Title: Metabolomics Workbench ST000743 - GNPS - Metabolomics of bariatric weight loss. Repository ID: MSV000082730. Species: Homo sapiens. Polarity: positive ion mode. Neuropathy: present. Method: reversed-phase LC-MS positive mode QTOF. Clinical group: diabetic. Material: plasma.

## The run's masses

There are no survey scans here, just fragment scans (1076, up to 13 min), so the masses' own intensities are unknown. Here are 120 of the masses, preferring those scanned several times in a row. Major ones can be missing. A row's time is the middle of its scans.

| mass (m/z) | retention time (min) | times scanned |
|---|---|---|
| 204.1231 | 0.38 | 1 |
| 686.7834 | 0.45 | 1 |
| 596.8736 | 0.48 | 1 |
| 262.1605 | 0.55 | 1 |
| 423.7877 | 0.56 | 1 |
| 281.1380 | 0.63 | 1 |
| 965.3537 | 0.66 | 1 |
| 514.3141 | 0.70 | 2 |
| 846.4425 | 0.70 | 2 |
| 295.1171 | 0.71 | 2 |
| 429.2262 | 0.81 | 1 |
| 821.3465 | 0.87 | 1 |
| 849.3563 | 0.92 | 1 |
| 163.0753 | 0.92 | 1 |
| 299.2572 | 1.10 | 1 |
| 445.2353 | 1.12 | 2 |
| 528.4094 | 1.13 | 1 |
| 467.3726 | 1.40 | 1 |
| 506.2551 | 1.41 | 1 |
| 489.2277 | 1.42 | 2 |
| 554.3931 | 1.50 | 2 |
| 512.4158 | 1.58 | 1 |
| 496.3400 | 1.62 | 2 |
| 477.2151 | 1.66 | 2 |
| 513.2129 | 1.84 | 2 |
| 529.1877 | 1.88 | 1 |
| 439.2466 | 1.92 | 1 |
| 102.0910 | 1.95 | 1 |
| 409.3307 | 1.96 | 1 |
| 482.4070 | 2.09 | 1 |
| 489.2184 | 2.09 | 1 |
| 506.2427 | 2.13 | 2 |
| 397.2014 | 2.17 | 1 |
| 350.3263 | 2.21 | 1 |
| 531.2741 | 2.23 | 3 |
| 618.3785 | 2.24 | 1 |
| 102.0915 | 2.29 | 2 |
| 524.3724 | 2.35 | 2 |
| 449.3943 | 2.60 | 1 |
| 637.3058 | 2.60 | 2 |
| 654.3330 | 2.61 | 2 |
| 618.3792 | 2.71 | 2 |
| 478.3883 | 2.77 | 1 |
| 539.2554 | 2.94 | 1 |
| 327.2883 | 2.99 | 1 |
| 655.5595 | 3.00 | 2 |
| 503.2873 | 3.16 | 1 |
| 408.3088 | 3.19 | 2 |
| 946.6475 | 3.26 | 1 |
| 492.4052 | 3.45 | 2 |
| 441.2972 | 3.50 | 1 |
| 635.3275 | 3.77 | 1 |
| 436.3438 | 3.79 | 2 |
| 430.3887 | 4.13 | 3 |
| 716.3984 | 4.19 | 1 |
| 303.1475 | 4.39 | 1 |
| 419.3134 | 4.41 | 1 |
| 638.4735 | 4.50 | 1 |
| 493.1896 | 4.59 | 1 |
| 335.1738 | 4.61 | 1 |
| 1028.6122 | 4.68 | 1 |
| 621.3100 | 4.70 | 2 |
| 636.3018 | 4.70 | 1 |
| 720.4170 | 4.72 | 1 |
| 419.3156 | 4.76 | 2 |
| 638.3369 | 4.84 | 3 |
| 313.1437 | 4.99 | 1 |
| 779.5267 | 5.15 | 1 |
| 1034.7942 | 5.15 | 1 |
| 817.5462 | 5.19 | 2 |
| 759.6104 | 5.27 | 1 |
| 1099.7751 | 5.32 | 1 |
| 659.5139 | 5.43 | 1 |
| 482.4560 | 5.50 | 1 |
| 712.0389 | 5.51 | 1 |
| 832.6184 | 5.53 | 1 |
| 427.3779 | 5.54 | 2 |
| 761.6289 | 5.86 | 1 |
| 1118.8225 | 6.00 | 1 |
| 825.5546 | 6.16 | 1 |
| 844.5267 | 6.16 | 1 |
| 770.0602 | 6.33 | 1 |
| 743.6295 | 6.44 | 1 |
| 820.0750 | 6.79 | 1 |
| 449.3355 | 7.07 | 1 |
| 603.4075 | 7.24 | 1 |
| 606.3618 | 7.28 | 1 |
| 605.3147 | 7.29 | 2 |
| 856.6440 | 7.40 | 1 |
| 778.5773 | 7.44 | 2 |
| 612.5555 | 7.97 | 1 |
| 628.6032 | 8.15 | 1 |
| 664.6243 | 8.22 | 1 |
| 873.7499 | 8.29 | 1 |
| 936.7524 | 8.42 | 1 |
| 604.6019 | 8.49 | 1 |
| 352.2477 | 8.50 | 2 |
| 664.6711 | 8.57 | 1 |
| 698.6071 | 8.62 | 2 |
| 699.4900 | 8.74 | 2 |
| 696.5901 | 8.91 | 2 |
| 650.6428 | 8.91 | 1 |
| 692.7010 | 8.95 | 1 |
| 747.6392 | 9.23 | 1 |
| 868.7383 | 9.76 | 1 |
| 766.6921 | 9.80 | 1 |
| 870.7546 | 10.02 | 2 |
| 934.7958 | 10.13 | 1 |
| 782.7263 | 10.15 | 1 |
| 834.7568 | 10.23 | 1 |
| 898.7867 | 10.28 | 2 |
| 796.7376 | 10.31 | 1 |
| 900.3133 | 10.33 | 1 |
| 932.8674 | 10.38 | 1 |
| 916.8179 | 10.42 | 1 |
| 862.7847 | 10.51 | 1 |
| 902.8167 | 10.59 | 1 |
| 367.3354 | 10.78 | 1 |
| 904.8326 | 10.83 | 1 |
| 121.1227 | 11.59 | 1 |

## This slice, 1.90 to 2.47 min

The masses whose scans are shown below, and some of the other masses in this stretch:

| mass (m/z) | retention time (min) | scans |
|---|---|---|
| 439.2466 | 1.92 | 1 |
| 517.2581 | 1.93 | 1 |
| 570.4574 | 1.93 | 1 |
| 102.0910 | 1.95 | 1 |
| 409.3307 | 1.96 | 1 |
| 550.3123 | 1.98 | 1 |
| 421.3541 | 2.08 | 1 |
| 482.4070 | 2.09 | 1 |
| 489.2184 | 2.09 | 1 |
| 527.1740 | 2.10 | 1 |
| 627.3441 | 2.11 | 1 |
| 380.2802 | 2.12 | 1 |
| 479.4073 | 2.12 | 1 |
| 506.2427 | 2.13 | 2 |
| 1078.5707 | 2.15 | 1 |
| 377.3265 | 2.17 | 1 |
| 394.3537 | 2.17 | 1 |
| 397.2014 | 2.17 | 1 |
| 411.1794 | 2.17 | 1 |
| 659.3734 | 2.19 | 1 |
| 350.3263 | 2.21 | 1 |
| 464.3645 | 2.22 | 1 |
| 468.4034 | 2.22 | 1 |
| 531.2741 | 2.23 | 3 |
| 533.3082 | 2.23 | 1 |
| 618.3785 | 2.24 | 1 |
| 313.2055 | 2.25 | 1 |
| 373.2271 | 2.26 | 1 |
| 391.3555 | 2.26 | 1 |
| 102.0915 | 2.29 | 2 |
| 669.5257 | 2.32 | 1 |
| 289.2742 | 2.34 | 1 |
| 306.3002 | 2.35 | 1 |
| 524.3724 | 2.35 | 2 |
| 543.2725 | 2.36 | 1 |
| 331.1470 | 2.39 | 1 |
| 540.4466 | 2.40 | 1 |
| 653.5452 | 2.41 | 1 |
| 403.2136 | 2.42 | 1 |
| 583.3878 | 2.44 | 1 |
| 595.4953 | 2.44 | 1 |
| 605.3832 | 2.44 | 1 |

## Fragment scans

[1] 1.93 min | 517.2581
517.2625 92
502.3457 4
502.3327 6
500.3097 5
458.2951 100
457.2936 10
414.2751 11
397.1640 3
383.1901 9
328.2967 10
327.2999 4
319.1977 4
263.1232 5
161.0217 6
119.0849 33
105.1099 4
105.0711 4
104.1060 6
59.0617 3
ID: Low-mass fragments fit 119.0849 C9H11+, 104.1060 C5H14NO+. No confident formula. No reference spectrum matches.

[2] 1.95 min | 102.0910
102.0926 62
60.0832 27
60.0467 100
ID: Ion formula probably C5H12NO+.

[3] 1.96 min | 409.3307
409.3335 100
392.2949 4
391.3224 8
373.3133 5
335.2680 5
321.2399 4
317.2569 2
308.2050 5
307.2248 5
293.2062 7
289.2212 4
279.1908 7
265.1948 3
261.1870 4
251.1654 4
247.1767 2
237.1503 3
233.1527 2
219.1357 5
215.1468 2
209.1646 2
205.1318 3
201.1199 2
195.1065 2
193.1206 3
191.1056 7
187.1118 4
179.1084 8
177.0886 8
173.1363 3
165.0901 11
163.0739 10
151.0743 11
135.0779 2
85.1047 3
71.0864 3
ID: Low-mass fragments fit 71.0864 C5H11+. No confident formula. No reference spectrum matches.

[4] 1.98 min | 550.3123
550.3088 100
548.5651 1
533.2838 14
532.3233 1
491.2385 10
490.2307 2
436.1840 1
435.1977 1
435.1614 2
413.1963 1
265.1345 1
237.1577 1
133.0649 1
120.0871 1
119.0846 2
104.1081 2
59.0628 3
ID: Neutral losses: NH3 to 533.2838, C3H9N to 491.2385. Ranked ion formulas (unconfirmed): C28H44N3O8+ 0.27. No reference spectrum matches.

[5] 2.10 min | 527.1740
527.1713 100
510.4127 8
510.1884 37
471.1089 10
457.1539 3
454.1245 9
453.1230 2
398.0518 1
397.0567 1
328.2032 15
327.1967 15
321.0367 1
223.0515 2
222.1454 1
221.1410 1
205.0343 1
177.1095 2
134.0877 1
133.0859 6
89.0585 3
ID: Ion formula probably C23H38KO7P2+. This ion alone may not settle the call.
Peaks: 89.0585: C4H9O2+; 133.0859: C6H13O3+; 327.1967: C21H27O3+; 328.2032: C21H28O3+•; 454.1245: C23H29KO3P2+•; 471.1089: C19H30KO7P2+; 527.1713: precursor

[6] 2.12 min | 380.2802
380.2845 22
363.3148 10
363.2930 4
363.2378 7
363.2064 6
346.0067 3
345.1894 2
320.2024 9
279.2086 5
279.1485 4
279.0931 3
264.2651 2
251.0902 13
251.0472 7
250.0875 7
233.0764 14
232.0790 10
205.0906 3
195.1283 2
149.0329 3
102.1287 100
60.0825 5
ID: Low-mass fragments fit 102.1287 C6H16N+. Ranked ion formulas (unconfirmed): C22H38NO4+ 0.11. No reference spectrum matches.

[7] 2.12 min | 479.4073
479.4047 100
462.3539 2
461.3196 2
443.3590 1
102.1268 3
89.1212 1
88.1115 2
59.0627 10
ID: Ion formula probably C25H55N2O6+. This ion alone may not settle the call.

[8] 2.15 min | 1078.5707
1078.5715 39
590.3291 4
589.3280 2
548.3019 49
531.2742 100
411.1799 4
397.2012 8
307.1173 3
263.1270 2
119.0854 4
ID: Ion formula probably C66H80NO12+. This ion alone may not settle the call. Much of the strong signal is not assigned to this ion.

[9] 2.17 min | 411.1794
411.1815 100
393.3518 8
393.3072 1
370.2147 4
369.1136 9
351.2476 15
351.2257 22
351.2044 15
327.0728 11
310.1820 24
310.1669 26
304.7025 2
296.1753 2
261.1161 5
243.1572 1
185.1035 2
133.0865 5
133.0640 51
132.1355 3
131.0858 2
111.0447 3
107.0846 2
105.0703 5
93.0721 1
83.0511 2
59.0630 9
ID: Low-mass fragments fit 133.0865 C6H13O3+, 111.0447 C6H7O2+, 105.0703 C8H9+. No confident formula. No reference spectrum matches.

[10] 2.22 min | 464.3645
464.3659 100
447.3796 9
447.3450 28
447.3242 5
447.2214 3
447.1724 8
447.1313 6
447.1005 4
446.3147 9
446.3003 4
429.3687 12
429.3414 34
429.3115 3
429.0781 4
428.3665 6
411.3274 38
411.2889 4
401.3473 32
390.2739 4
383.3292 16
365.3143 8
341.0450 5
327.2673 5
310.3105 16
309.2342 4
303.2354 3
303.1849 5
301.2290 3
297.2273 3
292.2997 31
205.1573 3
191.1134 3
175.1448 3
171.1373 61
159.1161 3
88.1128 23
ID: Low-mass fragments fit 159.1161 C12H15+, 88.1128 C5H14N+. No confident formula. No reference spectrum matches.

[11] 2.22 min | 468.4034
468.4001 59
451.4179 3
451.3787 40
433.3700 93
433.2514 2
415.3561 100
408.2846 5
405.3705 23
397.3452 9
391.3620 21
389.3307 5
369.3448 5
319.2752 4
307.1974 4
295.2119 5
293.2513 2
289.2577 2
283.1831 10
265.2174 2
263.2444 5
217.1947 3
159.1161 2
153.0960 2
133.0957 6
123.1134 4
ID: Neutral losses: NH3 to 451.3787. Ranked ion formulas (unconfirmed): C28H54NO4+ 0.88. If C28H54NO4+: assigned product ions: 451.3787 C28H51O4+, 433.3700 C28H49O3+, 415.3561 C28H47O2+, 405.3705 C27H49O2+, 397.3452 C28H45O+. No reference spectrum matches.

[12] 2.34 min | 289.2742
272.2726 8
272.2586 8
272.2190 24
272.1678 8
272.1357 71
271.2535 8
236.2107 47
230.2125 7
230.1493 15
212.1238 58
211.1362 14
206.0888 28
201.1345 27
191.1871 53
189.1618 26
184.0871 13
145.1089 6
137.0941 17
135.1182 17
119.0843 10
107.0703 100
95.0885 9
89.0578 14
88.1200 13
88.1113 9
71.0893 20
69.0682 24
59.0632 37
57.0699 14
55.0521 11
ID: Ion formula C17H37O3+; adduct and structure open. This ion alone may not settle the call.

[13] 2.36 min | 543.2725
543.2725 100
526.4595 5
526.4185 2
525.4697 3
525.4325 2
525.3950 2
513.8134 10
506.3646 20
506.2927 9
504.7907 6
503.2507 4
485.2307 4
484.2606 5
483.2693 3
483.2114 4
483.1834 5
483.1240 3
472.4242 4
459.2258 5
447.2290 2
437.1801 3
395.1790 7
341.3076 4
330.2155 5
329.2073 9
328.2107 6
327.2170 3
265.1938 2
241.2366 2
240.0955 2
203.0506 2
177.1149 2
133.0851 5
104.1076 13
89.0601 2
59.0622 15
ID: Low-mass fragments fit 104.1076 C5H14NO+, 89.0601 C4H9O2+. No confident formula. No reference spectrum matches.

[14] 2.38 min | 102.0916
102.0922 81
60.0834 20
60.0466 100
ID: Ion formula probably C5H12NO+.

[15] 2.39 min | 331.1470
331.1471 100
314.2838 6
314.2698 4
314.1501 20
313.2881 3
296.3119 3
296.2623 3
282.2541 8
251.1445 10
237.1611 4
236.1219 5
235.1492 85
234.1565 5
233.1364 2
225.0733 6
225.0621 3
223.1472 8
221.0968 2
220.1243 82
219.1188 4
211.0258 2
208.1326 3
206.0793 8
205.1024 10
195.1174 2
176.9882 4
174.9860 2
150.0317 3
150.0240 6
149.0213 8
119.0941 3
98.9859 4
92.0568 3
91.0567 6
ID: Ranked ion formulas (unconfirmed): C18H23N2O2S+ 0.37. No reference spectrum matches.

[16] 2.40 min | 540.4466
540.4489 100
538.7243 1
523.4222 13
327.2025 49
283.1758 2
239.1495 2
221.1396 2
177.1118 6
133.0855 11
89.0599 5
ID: Likely formula C28H58O8 ([M+NH4]+, ion C28H62NO8+).
Peaks: 283.1758: C12H27O7+; 327.2025: C14H31O8+; 523.4222: C28H59O8+; 540.4489: precursor
Ranked candidates for C28H58O8 [M+NH4]+: CCCCCCCCCCCCCCOCCOCCOCCOCCOCCOCCOCCO: 0.26; CCCCCCCCCCCCC(C)OCCOCCOCCOCCOCCOCCOCCO (in silico): 0.06; none of these: 0.68

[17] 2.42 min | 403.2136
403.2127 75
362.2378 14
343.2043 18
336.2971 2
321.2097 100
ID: Ranked ion formulas (unconfirmed): C24H27N4O2+ 0.12. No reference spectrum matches.

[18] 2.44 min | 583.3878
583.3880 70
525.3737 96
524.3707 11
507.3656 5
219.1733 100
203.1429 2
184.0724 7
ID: Ion formula probably C33H51N4O5+.

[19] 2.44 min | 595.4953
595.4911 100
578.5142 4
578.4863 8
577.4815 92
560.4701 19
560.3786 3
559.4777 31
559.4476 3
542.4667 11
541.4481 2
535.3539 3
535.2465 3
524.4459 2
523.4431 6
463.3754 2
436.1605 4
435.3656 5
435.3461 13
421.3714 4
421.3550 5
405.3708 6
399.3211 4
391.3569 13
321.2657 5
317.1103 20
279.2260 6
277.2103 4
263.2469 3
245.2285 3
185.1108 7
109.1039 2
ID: Ion formula probably C36H67O6+. This spectrum alone may not be enough to confirm it.
Peaks: 391.3569: C26H47O2+; 405.3708: C27H49O2+; 435.3461: C27H47O4+; 435.3656: C24H51O6+; 542.4667: C36H62O3+•; 577.4815: C36H65O5+; 595.4911: precursor

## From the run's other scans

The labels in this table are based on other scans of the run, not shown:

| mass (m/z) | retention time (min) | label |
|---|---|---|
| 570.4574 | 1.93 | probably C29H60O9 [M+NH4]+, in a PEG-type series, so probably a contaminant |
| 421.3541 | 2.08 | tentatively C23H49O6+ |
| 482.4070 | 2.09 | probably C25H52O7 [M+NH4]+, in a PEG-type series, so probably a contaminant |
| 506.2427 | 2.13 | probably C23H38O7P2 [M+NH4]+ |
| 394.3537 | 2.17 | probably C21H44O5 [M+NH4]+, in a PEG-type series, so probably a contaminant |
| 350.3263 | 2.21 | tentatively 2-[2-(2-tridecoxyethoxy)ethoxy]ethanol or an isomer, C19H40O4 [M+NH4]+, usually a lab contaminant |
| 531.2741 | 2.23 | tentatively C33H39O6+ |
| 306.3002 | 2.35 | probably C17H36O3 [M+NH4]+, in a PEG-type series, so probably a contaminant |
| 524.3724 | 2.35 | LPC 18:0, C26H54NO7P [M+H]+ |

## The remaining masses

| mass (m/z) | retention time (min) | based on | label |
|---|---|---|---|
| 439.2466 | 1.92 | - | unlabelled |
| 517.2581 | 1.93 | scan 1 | unlabelled |
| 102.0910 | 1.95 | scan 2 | tentatively C5H12NO+ |
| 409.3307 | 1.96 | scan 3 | unlabelled |
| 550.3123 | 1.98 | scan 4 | unlabelled |
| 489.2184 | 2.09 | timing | probably [M+H]+ of the molecule that gives 506.2427 (C23H38O7P2) |
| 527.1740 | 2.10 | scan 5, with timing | probably [M+K]+ of the molecule that gives 506.2427 (C23H38O7P2) |
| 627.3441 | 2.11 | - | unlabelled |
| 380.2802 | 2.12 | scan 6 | unlabelled |
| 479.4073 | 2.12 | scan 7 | tentatively C25H55N2O6+ |
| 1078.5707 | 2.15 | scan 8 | tentatively C66H80NO12+ (the spectrum may be mixed) |
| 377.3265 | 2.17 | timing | probably [M+H]+ of the molecule that gives 394.3537 (C21H44O5), in a PEG-type series, so probably a contaminant |
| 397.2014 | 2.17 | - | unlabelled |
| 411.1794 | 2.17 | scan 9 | unlabelled |
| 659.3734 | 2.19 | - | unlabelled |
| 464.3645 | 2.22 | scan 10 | unlabelled |
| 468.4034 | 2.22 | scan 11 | unlabelled |
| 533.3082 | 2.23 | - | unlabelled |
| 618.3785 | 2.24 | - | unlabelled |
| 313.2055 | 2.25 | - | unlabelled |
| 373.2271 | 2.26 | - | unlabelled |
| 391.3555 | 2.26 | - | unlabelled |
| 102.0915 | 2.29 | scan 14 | tentatively C5H12NO+ |
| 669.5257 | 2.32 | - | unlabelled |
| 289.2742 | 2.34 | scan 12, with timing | probably [M+H]+ of the molecule that gives 306.3002 (C17H36O3), in a PEG-type series, so probably a contaminant |
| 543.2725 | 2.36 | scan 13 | unlabelled |
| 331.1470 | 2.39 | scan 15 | unlabelled |
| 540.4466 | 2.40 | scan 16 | probably C28H58O8 [M+NH4]+, in a PEG-type series, so probably a contaminant |
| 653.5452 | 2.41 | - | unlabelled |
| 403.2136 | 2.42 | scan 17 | unlabelled |
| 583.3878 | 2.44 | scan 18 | tentatively C33H51N4O5+ |
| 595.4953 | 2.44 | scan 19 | tentatively C36H67O6+ |
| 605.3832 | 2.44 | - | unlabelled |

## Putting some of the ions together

- At 2.13 min, 3 masses probably come from one molecule, C23H38O7P2: 506.2427 [M+NH4]+, 489.2184 [M+H]+ and 527.1740 [M+K]+.
- At 2.17 min, 2 masses probably come from one molecule, C21H44O5, in a PEG-type series, so probably a contaminant: 394.3537 [M+NH4]+ and 377.3265 [M+H]+.
- At 2.35 min, 2 masses probably come from one molecule, C17H36O3, in a PEG-type series, so probably a contaminant: 306.3002 [M+NH4]+ and 289.2742 [M+H]+.